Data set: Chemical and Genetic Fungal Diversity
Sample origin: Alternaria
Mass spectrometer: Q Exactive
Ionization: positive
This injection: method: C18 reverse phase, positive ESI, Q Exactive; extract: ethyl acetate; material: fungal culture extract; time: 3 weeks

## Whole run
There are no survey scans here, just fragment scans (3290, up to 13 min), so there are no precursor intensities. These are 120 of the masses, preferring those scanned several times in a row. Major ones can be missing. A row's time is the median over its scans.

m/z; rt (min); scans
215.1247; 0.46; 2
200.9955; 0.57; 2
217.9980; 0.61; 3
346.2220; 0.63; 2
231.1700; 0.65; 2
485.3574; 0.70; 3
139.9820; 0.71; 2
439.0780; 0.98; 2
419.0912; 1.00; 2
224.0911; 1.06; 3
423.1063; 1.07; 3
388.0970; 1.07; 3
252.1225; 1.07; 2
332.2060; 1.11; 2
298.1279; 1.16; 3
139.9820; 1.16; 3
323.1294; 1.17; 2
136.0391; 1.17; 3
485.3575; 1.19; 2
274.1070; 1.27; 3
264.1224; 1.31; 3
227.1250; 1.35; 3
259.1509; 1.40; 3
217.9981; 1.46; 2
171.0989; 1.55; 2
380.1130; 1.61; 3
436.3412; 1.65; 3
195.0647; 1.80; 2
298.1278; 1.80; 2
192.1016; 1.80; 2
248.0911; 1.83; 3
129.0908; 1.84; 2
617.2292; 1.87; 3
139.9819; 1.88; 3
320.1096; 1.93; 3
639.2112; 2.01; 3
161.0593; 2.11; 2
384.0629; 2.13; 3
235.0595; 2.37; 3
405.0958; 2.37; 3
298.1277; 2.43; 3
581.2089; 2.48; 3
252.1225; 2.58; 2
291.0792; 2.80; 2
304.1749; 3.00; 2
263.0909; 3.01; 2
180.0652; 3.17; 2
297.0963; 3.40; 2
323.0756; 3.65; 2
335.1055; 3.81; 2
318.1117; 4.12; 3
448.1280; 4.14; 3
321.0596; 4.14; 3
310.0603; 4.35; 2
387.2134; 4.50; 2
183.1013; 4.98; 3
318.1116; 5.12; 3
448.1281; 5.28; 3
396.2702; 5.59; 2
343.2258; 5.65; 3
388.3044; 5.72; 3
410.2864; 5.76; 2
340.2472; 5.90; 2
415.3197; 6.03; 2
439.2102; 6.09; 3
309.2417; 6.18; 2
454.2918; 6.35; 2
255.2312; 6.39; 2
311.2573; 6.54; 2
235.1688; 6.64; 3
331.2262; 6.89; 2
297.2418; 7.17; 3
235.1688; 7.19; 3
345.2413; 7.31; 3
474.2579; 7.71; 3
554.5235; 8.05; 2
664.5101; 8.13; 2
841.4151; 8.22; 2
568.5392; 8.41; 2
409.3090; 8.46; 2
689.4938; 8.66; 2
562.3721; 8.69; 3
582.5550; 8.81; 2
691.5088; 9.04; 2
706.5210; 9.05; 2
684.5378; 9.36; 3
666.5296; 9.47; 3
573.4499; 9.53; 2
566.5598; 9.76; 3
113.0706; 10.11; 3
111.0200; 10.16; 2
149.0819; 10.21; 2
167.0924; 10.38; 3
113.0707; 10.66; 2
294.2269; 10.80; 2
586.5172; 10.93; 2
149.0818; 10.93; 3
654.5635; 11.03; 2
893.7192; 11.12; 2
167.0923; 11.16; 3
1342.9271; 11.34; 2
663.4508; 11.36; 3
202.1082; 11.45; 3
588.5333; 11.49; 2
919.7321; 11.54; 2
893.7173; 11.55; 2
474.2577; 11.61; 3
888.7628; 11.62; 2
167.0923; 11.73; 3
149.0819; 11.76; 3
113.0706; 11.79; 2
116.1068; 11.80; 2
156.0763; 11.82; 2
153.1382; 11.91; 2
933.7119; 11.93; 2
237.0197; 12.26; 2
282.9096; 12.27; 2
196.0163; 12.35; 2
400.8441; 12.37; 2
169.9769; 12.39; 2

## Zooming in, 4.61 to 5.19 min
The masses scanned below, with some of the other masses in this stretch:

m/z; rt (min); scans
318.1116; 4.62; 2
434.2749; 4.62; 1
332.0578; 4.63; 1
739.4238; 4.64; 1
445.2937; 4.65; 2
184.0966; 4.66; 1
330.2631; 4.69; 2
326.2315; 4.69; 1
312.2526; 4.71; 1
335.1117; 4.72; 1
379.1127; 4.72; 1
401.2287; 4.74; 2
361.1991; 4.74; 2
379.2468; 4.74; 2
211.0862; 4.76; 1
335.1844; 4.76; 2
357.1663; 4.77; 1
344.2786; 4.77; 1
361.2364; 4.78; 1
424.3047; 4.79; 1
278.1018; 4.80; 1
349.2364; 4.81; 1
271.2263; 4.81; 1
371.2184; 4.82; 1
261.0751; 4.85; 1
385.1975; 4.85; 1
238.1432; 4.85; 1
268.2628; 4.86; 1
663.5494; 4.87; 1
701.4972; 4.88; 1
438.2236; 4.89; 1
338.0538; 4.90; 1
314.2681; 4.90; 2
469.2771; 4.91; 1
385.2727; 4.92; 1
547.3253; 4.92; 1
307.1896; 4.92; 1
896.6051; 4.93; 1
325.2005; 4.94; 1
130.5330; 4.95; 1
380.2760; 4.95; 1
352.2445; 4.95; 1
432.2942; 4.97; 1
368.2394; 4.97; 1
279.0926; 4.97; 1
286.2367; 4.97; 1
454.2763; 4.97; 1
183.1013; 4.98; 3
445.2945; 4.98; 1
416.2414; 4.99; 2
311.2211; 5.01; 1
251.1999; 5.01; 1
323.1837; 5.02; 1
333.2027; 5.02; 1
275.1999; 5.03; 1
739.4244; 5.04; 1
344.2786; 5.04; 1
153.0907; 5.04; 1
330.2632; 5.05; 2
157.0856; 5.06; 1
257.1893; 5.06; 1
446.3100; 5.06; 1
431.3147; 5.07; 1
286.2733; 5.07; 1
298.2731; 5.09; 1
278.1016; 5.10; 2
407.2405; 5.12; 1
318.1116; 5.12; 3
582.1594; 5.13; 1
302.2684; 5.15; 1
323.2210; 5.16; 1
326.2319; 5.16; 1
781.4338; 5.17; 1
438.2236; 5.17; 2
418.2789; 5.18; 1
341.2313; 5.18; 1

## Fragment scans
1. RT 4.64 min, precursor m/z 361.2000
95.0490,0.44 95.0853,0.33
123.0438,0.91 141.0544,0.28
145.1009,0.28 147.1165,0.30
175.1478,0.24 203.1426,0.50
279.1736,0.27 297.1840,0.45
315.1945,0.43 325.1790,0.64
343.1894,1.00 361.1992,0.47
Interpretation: Composition C21H29O5+; not identified further. Estimated probability 1.00. Likely class: Prenol lipids.
Peak formulas, by exact mass:
- 361.1992 = C21H29O5+ precursor
- 343.1894 = C21H27O4+ loss of H2O
- 325.1790 = C21H25O3+ loss of 2 H2O
- 315.1945 = C20H27O3+ loss of CH2O2
- 297.1840 = C20H25O2+ loss of CH2O2 + H2O
- 279.1736 = C20H23O+
- 203.1426 = C14H19O+
- 175.1478 = C13H19+
- 147.1165 = C11H15+
- 145.1009 = C11H13+
- 141.0544 = C7H9O3+
- 123.0438 = C7H7O2+
- 95.0853 = C7H11+
- 95.0490 = C6H7O+

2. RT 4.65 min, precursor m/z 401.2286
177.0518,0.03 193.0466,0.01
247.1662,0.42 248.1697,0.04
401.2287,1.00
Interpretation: Ion C22H34NaO5+, likely [M+Na]+ of C22H34O5; structure open. Estimated probability 1.00. Likely class: Prenol lipids.
Chance of each structure for C22H34O5 [M+Na]+:
- Tricycloalternarene 7b, COC1CCC2=C(CC3C(C(C)CCC(O)C(C)(C)O)=CCC3(C)O2)C1=O 9%
- Tricycloalternarene 7a, COC1CCC(=O)C2=C1OC1(C)CC=C(C(C)CCC(O)C(C)(C)O)C1C2 7%
- something else 84%
Peak formulas, by exact mass:
- 401.2287 = C22H34NaO5+ precursor
- 247.1662 = C14H24NaO2+
- 177.0518 = C8H10NaO3+

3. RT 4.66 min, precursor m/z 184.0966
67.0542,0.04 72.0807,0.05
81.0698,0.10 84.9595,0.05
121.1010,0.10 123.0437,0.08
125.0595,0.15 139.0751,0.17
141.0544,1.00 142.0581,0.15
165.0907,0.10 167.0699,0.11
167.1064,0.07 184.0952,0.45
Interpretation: Composition C9H14NO3+; not identified further. Estimated probability 0.99.
Peak formulas, by exact mass:
- 184.0952 = C9H14NO3+ precursor
- 167.0699 = C9H11O3+ loss of NH3
- 141.0544 = C7H9O3+ loss of C2H5N
- 139.0751 = C8H11O2+ loss of CH3NO
- 125.0595 = C7H9O2+ loss of C2H5NO
- 123.0437 = C7H7O2+ loss of C2H7NO
- 81.0698 = C6H9+
- 72.0807 = C4H10N+
- 67.0542 = C5H7+

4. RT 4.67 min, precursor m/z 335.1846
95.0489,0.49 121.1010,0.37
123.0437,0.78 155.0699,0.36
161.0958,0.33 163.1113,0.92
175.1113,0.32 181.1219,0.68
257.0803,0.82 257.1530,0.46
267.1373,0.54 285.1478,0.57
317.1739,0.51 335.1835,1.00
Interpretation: Ion C19H27O5+, likely [M+H]+ of C19H26O5; structure open. Estimated probability 0.94.
Chance of each structure for C19H26O5 [M+H]+:
- Methyl nortricycloalternarate, COC(=O)CCC(C)C1=CCC2(C)OC3=C(CC12)C(=O)CCC3O 6%
- COC1CCC(=O)C2=C1OC1(C)CC=C(C(C)CCC(=O)O)C1C2 (in silico) 4%
- something else 90%
Peak formulas, by exact mass:
- 335.1835 = C19H27O5+ precursor
- 317.1739 = C19H25O4+ loss of H2O
- 285.1478 = C18H21O3+
- 267.1373 = C18H19O2+
- 257.1530 = C17H21O2+ loss of C2H6O3
- 181.1219 = C11H17O2+
- 175.1113 = C12H15O+
- 163.1113 = C11H15O+
- 161.0958 = C11H13O+
- 155.0699 = C8H11O3+
- 123.0437 = C7H7O2+
- 95.0489 = C6H7O+

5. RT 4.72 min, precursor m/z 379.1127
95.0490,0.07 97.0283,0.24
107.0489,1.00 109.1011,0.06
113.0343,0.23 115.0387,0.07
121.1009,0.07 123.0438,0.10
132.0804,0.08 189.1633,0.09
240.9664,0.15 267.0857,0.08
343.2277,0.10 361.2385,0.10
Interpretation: Ion C17H19N2O8+, likely [M+H]+ of C17H18N2O8; structure open. Estimated probability 0.95.
Peak formulas, by exact mass:
- 267.0857 = C13H15O6+
- 132.0804 = C9H10N+
- 123.0438 = C7H7O2+
- 113.0343 = C4H5N2O2+
- 109.1011 = C8H13+
- 107.0489 = C7H7O+
- 97.0283 = C5H5O2+
- 95.0490 = C6H7O+

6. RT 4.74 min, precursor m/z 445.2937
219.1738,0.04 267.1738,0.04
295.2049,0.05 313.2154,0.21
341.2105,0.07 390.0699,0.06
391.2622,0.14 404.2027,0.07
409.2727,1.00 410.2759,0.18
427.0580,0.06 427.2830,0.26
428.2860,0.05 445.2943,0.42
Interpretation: Ion C27H41O5+, likely [M+H]+ of C27H40O5; structure open. Estimated probability 0.92.
Peak formulas, by exact mass:
- 445.2943 = C27H41O5+ precursor
- 427.2830 = C27H39O4+ loss of H2O
- 409.2727 = C27H37O3+ loss of 2 H2O
- 391.2622 = C27H35O2+ loss of 3 H2O
- 341.2105 = C22H29O3+
- 313.2154 = C21H29O2+
- 295.2049 = C21H27O+
- 267.1738 = C19H23O+
- 219.1738 = C15H23O+

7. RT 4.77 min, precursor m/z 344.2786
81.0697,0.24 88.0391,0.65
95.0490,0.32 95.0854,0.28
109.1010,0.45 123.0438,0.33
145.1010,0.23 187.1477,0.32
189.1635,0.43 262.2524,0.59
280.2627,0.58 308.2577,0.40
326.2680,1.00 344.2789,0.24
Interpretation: Composition C19H38NO4+; not identified further. Estimated probability 1.00.
Peak formulas, by exact mass:
- 344.2789 = C19H38NO4+ precursor
- 326.2680 = C19H36NO3+ loss of H2O
- 308.2577 = C19H34NO2+ loss of 2 H2O
- 280.2627 = C18H34NO+ loss of CH2O2 + H2O
- 262.2524 = C18H32N+
- 189.1635 = C14H21+
- 187.1477 = C14H19+
- 145.1010 = C11H13+
- 123.0438 = C7H7O2+
- 109.1010 = C8H13+
- 95.0854 = C7H11+
- 95.0490 = C6H7O+
- 88.0391 = C3H6NO2+
- 81.0697 = C6H9+

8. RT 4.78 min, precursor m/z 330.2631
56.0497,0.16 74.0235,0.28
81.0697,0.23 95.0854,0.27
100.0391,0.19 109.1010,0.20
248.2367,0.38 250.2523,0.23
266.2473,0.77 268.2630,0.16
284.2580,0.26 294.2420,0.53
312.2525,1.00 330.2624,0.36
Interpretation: Ion C18H36NO4+, likely [M+H]+ of C18H35NO4; structure open. Estimated probability 0.84.
Peak formulas, by exact mass:
- 330.2624 = C18H36NO4+ precursor
- 312.2525 = C18H34NO3+ loss of H2O
- 294.2420 = C18H32NO2+ loss of 2 H2O
- 284.2580 = C17H34NO2+ loss of CH2O2
- 268.2630 = C17H34NO+ loss of CH2O3
- 266.2473 = C17H32NO+ loss of CH2O2 + H2O
- 250.2523 = C17H32N+ loss of CH4O4
- 248.2367 = C17H30N+
- 109.1010 = C8H13+
- 100.0391 = C4H6NO2+
- 95.0854 = C7H11+
- 81.0697 = C6H9+
- 74.0235 = C2H4NO2+
- 56.0497 = C3H6N+

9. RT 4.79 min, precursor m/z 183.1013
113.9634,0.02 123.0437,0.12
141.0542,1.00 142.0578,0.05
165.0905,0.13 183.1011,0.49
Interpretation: Ion C10H15O3+, likely [M+H]+ of C10H14O3; structure open. Estimated probability 0.97.
Chance of each structure for C10H14O3 [M+H]+:
- CC1CCC2=C(CC(O)CC2=O)O1 (in silico) 6%
- CC1CCC2=C(O1)C(O)CCC2=O (in silico) 6%
- CC(C)C1CC2=C(OCCO2)C1=O 3%
- Phomopone A, CC1CCC2=C(CCC(O)C2=O)O1 3%
- CC1CC(O)C2=C(CCCC2=O)O1 (in silico) 3%
- something else 79%
Peak formulas, by exact mass:
- 183.1011 = C10H15O3+ precursor
- 165.0905 = C10H13O2+ loss of H2O
- 141.0542 = C7H9O3+ loss of C3H6
- 123.0437 = C7H7O2+ loss of C3H8O

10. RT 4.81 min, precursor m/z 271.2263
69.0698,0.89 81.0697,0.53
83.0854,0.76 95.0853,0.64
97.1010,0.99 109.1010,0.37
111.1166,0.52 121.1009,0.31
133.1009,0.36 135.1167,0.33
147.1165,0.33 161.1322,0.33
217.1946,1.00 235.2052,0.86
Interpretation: Level 3: related to the [M+H]+ ion of 16-hydroxypalmitic acid, O=C(O)CCCCCCCCCCCCCCCO, with -H2 (-2.0157 Da). Likely C16H30O3, observed as [M+H]+. Suggests two fewer hydrogens (one more ring or double bond). The formula is firmer than the structure.
Peak formulas, by exact mass:
- 235.2052 = C16H27O+ loss of 2 H2O
- 217.1946 = C16H25+ loss of 3 H2O
- 147.1165 = C11H15+
- 135.1167 = C10H15+
- 133.1009 = C10H13+
- 111.1166 = C8H15+
- 109.1010 = C8H13+
- 97.1010 = C7H13+
- 95.0853 = C7H11+
- 83.0854 = C6H11+
- 81.0697 = C6H9+
- 69.0698 = C5H9+

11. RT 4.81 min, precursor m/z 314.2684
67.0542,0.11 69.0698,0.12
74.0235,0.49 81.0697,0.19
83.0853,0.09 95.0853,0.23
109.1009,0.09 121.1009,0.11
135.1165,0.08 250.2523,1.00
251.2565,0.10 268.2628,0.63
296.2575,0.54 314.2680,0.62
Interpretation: Composition C18H36NO3+; not identified further. Estimated probability 1.00.
Peak formulas, by exact mass:
- 314.2680 = C18H36NO3+ precursor
- 296.2575 = C18H34NO2+ loss of H2O
- 268.2628 = C17H34NO+ loss of CH2O2
- 250.2523 = C17H32N+ loss of CH2O2 + H2O
- 135.1165 = C10H15+
- 109.1009 = C8H13+
- 95.0853 = C7H11+
- 83.0853 = C6H11+
- 81.0697 = C6H9+
- 74.0235 = C2H4NO2+
- 69.0698 = C5H9+
- 67.0542 = C5H7+

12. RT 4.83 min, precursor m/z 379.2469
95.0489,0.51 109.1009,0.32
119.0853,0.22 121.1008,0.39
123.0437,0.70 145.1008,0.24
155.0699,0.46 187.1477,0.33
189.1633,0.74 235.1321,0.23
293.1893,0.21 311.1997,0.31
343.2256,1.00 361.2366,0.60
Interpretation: Comes out with scan 2, and together they fit one molecule, C22H34O5, as [M+Na]+ there and [M+H]+ here. The ion is then C22H35O5+.
Peak formulas, by exact mass:
- 361.2366 = C22H33O4+ loss of H2O
- 343.2256 = C22H31O3+ loss of 2 H2O
- 311.1997 = C21H27O2+
- 293.1893 = C21H25O+
- 235.1321 = C14H19O3+
- 189.1633 = C14H21+
- 187.1477 = C14H19+
- 155.0699 = C8H11O3+
- 145.1008 = C11H13+
- 123.0437 = C7H7O2+
- 119.0853 = C9H11+
- 109.1009 = C8H13+
- 95.0489 = C6H7O+

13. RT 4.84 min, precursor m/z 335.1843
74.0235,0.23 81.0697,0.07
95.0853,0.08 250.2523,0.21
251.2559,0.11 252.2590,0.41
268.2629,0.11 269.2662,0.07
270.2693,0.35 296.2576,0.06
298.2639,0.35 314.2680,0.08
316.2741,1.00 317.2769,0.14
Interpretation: Composition C19H27O5+; not identified further. This scan alone may not settle the call. Much of the strong signal is not assigned to this ion.

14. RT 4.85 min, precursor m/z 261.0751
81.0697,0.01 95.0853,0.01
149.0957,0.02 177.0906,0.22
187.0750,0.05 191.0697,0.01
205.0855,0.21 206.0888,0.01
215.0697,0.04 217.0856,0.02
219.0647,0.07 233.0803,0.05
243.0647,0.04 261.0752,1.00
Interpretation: Ion C14H13O5+, likely [M+H]+ of C14H12O5; structure open. Estimated probability 0.70.
Chance of each structure for C14H12O5 [M+H]+:
- COc1cc(O)c2c(=O)oc3c(c2c1)C(=O)CC3C 5%
- 1-deoxyrubralactone, COc1cc(O)c2c(=O)oc3c(c2c1)C(C)CC3=O 5%
- 6-hydroxy-2,3,8-trimethyl-4-oxochromene-5,7-dicarbaldehyde, Cc1oc2c(C)c(C=O)c(O)c(C=O)c2c(=O)c1C 4%
- something else 86%
Peak formulas, by exact mass:
- 261.0752 = C14H13O5+ precursor
- 243.0647 = C14H11O4+ loss of H2O
- 233.0803 = C13H13O4+ loss of CO
- 219.0647 = C12H11O4+ loss of C2H2O
- 217.0856 = C13H13O3+ loss of CO2
- 215.0697 = C13H11O3+ loss of CH2O2
- 205.0855 = C12H13O3+ loss of C2O2
- 191.0697 = C11H11O3+ loss of C3H2O2
- 187.0750 = C12H11O2+ loss of C2H2O3
- 177.0906 = C11H13O2+ loss of C3O3
- 81.0697 = C6H9+

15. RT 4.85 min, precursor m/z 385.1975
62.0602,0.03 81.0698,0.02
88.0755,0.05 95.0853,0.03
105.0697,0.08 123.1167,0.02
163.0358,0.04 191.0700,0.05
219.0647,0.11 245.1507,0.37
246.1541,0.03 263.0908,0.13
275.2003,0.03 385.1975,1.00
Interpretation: Ion formula probably C21H30NaO5+. Estimated probability 0.83.
Peak formulas, by exact mass:
- 385.1975 = C21H30NaO5+ precursor
- 275.2003 = C18H27O2+
- 263.0908 = C14H15O5+
- 245.1507 = C14H22NaO2+
- 219.0647 = C12H11O4+
- 191.0700 = C11H11O3+
- 163.0358 = C7H8NaO3+
- 123.1167 = C9H15+
- 105.0697 = C8H9+
- 95.0853 = C7H11+
- 81.0698 = C6H9+

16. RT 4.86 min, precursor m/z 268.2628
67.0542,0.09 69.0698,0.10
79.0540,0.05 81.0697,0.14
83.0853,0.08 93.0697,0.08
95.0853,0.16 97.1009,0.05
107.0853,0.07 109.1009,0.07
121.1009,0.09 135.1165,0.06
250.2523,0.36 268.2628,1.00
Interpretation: Composition C17H34NO+; not identified further. Estimated probability 1.00.
Peak formulas, by exact mass:
- 268.2628 = C17H34NO+ precursor
- 250.2523 = C17H32N+ loss of H2O
- 135.1165 = C10H15+
- 109.1009 = C8H13+
- 107.0853 = C8H11+
- 97.1009 = C7H13+
- 95.0853 = C7H11+
- 93.0697 = C7H9+
- 83.0853 = C6H11+
- 81.0697 = C6H9+
- 79.0540 = C6H7+
- 69.0698 = C5H9+
- 67.0542 = C5H7+

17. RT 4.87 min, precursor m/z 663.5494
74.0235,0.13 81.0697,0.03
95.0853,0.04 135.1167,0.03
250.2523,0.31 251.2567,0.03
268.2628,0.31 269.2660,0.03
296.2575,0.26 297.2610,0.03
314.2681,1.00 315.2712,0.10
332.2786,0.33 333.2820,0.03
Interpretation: Composition C36H75N2O8+; not identified further. Estimated probability 0.99.
Peak formulas, by exact mass:
- 332.2786 = C18H38NO4+
- 314.2681 = C18H36NO3+
- 296.2575 = C18H34NO2+
- 268.2628 = C17H34NO+
- 250.2523 = C17H32N+
- 74.0235 = C2H4NO2+

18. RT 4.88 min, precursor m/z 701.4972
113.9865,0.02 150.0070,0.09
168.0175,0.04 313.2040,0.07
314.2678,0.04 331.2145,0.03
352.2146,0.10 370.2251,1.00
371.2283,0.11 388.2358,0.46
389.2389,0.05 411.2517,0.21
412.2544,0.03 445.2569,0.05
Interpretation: Tentative formulas, best first: C34H75N2O8P2+, score 0.54. The first would be C34H74N2O8P2 as [M+H]+. If C34H75N2O8P2+: fragments: 445.2569 C18H43N2O6P2+, 411.2517 C18H41N2O4P2+, 388.2358 C16H40NO5P2+, 370.2251 C16H38NO4P2+, 352.2146 C16H36NO3P2+.

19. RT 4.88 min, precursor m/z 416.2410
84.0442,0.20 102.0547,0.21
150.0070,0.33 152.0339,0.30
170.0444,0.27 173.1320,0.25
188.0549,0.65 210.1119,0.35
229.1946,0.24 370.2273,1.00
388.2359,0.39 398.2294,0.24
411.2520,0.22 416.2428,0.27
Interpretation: Ion C24H34NO5+, likely [M+H]+ of C24H33NO5; structure open. Estimated probability 0.92.
Peak formulas, by exact mass:
- 416.2428 = C24H34NO5+ precursor
- 229.1946 = C17H25+
- 210.1119 = C11H16NO3+
- 188.0549 = C7H10NO5+
- 173.1320 = C13H17+
- 170.0444 = C7H8NO4+
- 152.0339 = C7H6NO3+
- 102.0547 = C4H8NO2+
- 84.0442 = C4H6NO+

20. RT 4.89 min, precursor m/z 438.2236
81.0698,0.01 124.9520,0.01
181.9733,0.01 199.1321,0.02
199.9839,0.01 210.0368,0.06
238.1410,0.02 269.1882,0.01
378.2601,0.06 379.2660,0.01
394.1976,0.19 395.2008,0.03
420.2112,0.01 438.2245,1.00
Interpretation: Ion C24H33NNaO5+, likely [M+Na]+ of C24H33NO5; structure open. Estimated probability 0.90.
Peak formulas, by exact mass:
- 438.2245 = C24H33NNaO5+ precursor
- 394.1976 = C22H29NNaO4+ loss of C2H4O
- 238.1410 = C11H21NNaO3+
- 210.0368 = C7H9NNaO5+
- 199.1321 = C11H19O3+
- 81.0698 = C6H9+

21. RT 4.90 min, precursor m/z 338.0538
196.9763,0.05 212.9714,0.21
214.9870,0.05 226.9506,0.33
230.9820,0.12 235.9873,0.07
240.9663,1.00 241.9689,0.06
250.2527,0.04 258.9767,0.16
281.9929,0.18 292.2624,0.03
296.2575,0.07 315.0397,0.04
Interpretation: Reads as inorganic or metal-containing ion. Estimated probability 0.80.

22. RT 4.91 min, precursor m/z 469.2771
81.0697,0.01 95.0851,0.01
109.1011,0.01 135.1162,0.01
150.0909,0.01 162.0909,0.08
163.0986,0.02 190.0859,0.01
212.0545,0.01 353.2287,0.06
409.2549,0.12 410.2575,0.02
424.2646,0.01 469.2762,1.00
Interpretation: By mass alone: 150.0909 C9H12NO+, 135.1162 C10H15+, 109.1011 C8H13+, 95.0851 C7H11+, 81.0697 C6H9+.

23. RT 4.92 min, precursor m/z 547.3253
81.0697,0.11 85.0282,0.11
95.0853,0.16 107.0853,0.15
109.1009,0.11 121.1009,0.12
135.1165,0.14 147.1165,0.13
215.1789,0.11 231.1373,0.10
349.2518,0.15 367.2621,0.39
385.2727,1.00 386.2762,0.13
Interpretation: Ion C31H47O8+, likely [M+H]+ of C31H46O8; structure open. Estimated probability 0.85.
Peak formulas, by exact mass:
- 385.2727 = C25H37O3+
- 367.2621 = C25H35O2+
- 349.2518 = C25H33O+
- 231.1373 = C15H19O2+
- 215.1789 = C16H23+
- 147.1165 = C11H15+
- 135.1165 = C10H15+
- 109.1009 = C8H13+
- 107.0853 = C8H11+
- 95.0853 = C7H11+
- 85.0282 = C4H5O2+
- 81.0697 = C6H9+

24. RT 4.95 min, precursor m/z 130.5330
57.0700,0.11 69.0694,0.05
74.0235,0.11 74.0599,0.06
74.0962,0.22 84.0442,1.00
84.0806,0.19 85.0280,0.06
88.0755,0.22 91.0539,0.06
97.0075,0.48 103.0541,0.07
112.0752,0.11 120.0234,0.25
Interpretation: Unassigned.

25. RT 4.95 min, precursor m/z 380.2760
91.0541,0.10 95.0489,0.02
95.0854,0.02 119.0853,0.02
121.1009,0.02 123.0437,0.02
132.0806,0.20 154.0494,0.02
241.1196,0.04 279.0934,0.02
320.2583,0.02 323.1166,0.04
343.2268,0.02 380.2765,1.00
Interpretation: Tentatively the lipid NAE 18:1;O2 (C20H39NO4, [M+Na]+). Another ion of the same compound would help confirm this. Estimated probability 0.51.
Peak formulas, by exact mass:
- 380.2765 = C20H39NNaO4+ precursor
- 320.2583 = C20H34NO2+
- 132.0806 = C9H10N+
- 123.0437 = C7H7O2+
- 119.0853 = C9H11+
- 95.0854 = C7H11+
- 95.0489 = C6H7O+
- 91.0541 = C7H7+

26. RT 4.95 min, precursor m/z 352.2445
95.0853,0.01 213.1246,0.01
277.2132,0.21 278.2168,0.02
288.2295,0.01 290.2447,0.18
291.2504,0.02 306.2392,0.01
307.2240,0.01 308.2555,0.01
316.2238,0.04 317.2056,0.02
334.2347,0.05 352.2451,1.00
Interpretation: Ion C18H35NNaO4+, likely [M+Na]+ of C18H35NO4; structure open. Estimated probability 0.97.
Peak formulas, by exact mass:
- 352.2451 = C18H35NNaO4+ precursor
- 334.2347 = C18H33NNaO3+ loss of H2O
- 308.2555 = C17H35NNaO2+ loss of CO2
- 307.2240 = C17H32NaO3+ loss of CH3NO
- 290.2447 = C17H33NNaO+ loss of CH2O3
- 288.2295 = C17H31NNaO+ loss of CH2O2 + H2O
- 277.2132 = C16H30NaO2+ loss of C2H5NO2

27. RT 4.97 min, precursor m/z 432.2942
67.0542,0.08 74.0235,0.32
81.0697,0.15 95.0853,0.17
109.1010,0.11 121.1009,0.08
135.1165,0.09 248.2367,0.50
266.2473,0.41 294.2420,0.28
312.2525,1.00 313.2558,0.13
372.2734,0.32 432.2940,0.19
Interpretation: Ion C22H42NO7+, likely [M+H]+ of C22H41NO7; structure open. Estimated probability 0.99.
Peak formulas, by exact mass:
- 432.2940 = C22H42NO7+ precursor
- 372.2734 = C20H38NO5+ loss of C2H4O2
- 312.2525 = C18H34NO3+
- 294.2420 = C18H32NO2+
- 266.2473 = C17H32NO+
- 248.2367 = C17H30N+
- 135.1165 = C10H15+
- 109.1010 = C8H13+
- 95.0853 = C7H11+
- 81.0697 = C6H9+
- 74.0235 = C2H4NO2+
- 67.0542 = C5H7+

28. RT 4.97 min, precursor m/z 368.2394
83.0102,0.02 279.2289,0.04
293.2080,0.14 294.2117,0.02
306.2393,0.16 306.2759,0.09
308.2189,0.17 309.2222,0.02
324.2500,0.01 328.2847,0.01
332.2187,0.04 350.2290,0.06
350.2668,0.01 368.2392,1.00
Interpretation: Ion C18H35NNaO5+, likely [M+Na]+ of C18H35NO5; structure open. Estimated probability 0.96.
Peak formulas, by exact mass:
- 368.2392 = C18H35NNaO5+ precursor
- 350.2290 = C18H33NNaO4+ loss of H2O
- 324.2500 = C17H35NNaO3+ loss of CO2
- 308.2189 = C16H31NNaO3+ loss of C2H4O2
- 306.2393 = C17H33NNaO2+ loss of CH2O3
- 293.2080 = C16H30NaO3+ loss of C2H5NO2
- 279.2289 = C16H32NaO2+ loss of C2H3NO3
- 83.0102 = C2H4NaO2+

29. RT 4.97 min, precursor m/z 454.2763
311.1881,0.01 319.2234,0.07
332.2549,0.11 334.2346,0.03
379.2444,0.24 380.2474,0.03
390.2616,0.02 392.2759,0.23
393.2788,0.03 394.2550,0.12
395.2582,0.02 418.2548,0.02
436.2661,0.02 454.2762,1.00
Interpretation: Comes out with scan 27, and the two masses fit one molecule, C22H41NO7, as [M+H]+ there and [M+Na]+ here. So this ion is probably C22H41NNaO7+.
Chance of each structure for C22H41NO7 [M+Na]+:
- Sphingofungin C, CCCCCCC(O)CCCCCCC=CC(OC(C)=O)C(O)C(O)C(N)C(=O)O 8%
- 4-acetyloxy-2-amino-3,5,14-trihydroxyicos-6-enoic acid, CCCCCCC(O)CCCCCCC=CC(O)C(OC(C)=O)C(O)C(N)C(=O)O 4%
- something else 88%
Peak formulas, by exact mass:
- 454.2762 = C22H41NNaO7+ precursor
- 436.2661 = C22H39NNaO6+ loss of H2O
- 394.2550 = C20H37NNaO5+ loss of C2H4O2
- 392.2759 = C21H39NNaO4+ loss of CH2O3
- 390.2616 = C21H37NNaO4+ loss of CH2O2 + H2O
- 379.2444 = C20H36NaO5+ loss of C2H5NO2
- 334.2346 = C18H33NNaO3+
- 332.2549 = C19H35NNaO2+
- 319.2234 = C18H32NaO3+

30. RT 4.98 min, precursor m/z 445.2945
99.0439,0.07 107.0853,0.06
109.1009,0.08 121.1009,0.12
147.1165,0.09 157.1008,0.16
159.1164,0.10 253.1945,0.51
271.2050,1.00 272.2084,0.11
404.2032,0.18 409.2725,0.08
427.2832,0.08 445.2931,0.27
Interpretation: Composition C27H41O5+; not identified further. Estimated probability 1.00. Likely class: Steroids and steroid derivatives.
Peak formulas, by exact mass:
- 445.2931 = C27H41O5+ precursor
- 427.2832 = C27H39O4+ loss of H2O
- 409.2725 = C27H37O3+ loss of 2 H2O
- 271.2050 = C19H27O+
- 253.1945 = C19H25+
- 159.1164 = C12H15+
- 157.1008 = C12H13+
- 147.1165 = C11H15+
- 109.1009 = C8H13+
- 107.0853 = C8H11+
- 99.0439 = C5H7O2+

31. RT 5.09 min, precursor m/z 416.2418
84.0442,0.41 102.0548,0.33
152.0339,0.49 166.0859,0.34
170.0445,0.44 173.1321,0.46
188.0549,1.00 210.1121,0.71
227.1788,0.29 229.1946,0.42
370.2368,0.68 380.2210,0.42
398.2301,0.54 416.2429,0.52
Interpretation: Ion C24H34NO5+, likely [M+H]+ of C24H33NO5; structure open. Estimated probability 0.99.
Peak formulas, by exact mass:
- 416.2429 = C24H34NO5+ precursor
- 380.2210 = C24H30NO3+ loss of 2 H2O
- 370.2368 = C23H32NO3+ loss of CH2O2
- 229.1946 = C17H25+
- 227.1788 = C17H23+
- 210.1121 = C11H16NO3+
- 188.0549 = C7H10NO5+
- 173.1321 = C13H17+
- 170.0445 = C7H8NO4+
- 166.0859 = C9H12NO2+
- 152.0339 = C7H6NO3+
- 102.0548 = C4H8NO2+
- 84.0442 = C4H6NO+

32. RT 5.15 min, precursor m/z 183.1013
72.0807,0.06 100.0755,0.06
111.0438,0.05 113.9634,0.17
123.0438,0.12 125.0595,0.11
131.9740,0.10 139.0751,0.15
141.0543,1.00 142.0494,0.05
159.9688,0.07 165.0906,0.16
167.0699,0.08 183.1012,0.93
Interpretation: Composition C10H15O3+; not identified further. Possibly formed in the source. Estimated probability 1.00.
Peak formulas, by exact mass:
- 183.1012 = C10H15O3+ precursor
- 167.0699 = C9H11O3+ loss of CH4
- 165.0906 = C10H13O2+ loss of H2O
- 141.0543 = C7H9O3+ loss of C3H6
- 139.0751 = C8H11O2+ loss of C2H4O
- 125.0595 = C7H9O2+ loss of C3H6O
- 123.0438 = C7H7O2+ loss of C3H8O
- 111.0438 = C6H7O2+ loss of C4H8O

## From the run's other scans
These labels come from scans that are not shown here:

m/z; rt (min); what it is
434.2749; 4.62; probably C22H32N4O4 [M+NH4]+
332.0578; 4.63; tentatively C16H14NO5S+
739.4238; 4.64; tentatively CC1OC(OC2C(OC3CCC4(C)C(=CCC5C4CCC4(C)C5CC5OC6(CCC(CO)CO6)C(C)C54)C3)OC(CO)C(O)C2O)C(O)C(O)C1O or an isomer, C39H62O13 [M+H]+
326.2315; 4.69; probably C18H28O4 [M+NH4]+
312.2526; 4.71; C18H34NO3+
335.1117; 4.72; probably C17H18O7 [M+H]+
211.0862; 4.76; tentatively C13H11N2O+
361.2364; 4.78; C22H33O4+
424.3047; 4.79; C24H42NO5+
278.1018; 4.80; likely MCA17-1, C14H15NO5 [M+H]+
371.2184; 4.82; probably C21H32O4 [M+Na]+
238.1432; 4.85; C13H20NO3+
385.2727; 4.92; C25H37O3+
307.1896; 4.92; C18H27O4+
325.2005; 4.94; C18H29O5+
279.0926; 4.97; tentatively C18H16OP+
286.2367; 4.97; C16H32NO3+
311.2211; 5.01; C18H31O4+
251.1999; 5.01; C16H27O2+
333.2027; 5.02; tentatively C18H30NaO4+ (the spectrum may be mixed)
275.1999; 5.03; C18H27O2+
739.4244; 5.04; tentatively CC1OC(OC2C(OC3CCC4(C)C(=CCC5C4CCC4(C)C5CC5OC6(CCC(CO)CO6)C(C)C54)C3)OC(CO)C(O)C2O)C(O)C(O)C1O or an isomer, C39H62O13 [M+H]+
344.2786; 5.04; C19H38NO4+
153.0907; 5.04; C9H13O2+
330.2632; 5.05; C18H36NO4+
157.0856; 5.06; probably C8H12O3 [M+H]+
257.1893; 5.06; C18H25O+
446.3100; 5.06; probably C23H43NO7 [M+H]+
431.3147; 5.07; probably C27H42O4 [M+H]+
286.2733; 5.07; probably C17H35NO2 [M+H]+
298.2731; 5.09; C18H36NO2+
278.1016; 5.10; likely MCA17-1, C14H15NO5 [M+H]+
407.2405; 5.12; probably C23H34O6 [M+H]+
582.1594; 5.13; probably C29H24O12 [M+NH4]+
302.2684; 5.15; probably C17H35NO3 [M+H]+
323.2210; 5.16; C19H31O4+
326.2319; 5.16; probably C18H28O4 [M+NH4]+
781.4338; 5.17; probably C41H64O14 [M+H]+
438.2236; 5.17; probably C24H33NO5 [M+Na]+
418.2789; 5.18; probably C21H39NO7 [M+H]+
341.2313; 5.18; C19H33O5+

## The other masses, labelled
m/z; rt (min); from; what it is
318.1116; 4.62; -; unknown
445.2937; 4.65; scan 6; probably C27H40O5 [M+H]+
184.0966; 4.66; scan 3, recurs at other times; C9H14NO3+ (perhaps background, or a peak's tail)
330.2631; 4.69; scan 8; probably C18H35NO4 [M+H]+
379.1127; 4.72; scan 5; probably C17H18N2O8 [M+H]+
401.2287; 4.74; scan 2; probably C22H34O5 [M+Na]+
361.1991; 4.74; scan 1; C21H29O5+
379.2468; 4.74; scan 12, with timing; probably [M+H]+ of the molecule that gives 401.2287 (C22H34O5)
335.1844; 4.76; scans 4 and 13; probably C19H26O5 [M+H]+
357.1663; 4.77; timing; probably [M+Na]+ of the molecule that gives 335.1844 (C19H26O5)
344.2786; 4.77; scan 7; C19H38NO4+
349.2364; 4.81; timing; probably [M+H]+ of the molecule that gives 371.2184 (C21H32O4)
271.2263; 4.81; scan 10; probably C16H30O3 [M+H]+
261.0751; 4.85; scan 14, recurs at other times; probably C14H12O5 [M+H]+ (perhaps background, or a peak's tail)
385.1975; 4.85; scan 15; tentatively C21H30NaO5+
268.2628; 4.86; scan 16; C17H34NO+
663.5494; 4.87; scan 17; C36H75N2O8+
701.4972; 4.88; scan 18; unknown
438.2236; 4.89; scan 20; probably C24H33NO5 [M+Na]+
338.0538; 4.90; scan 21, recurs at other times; probably an inorganic or metal-containing ion (perhaps background, or a peak's tail)
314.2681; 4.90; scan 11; C18H36NO3+
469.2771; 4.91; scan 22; unknown
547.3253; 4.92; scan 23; probably C31H46O8 [M+H]+
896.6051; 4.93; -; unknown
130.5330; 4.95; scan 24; unknown
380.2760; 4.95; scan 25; tentatively NAE 18:1;O2, C20H39NO4 [M+Na]+
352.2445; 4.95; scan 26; probably C18H35NO4 [M+Na]+
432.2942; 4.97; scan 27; probably C22H41NO7 [M+H]+
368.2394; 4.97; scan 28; probably C18H35NO5 [M+Na]+
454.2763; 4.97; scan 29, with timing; probably [M+Na]+ of the molecule that gives 432.2942 (C22H41NO7)
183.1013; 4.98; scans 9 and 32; probably C10H14O3 [M+H]+
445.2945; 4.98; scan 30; C27H41O5+
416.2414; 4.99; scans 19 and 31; probably C24H33NO5 [M+H]+
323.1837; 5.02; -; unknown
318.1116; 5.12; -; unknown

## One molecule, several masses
- At 4.74 min, 2 masses probably come from one molecule, C22H34O5: 401.2287 [M+Na]+ and 379.2468 [M+H]+.
- At 4.76 min, 2 masses probably come from one molecule, C19H26O5: 335.1844 [M+H]+ and 357.1663 [M+Na]+.
- At 4.82 min, 2 masses probably come from one molecule, C21H32O4: 371.2184 [M+Na]+ and 349.2364 [M+H]+.
- At 4.97 min, 2 masses probably come from one molecule, C22H41NO7: 432.2942 [M+H]+ and 454.2763 [M+Na]+.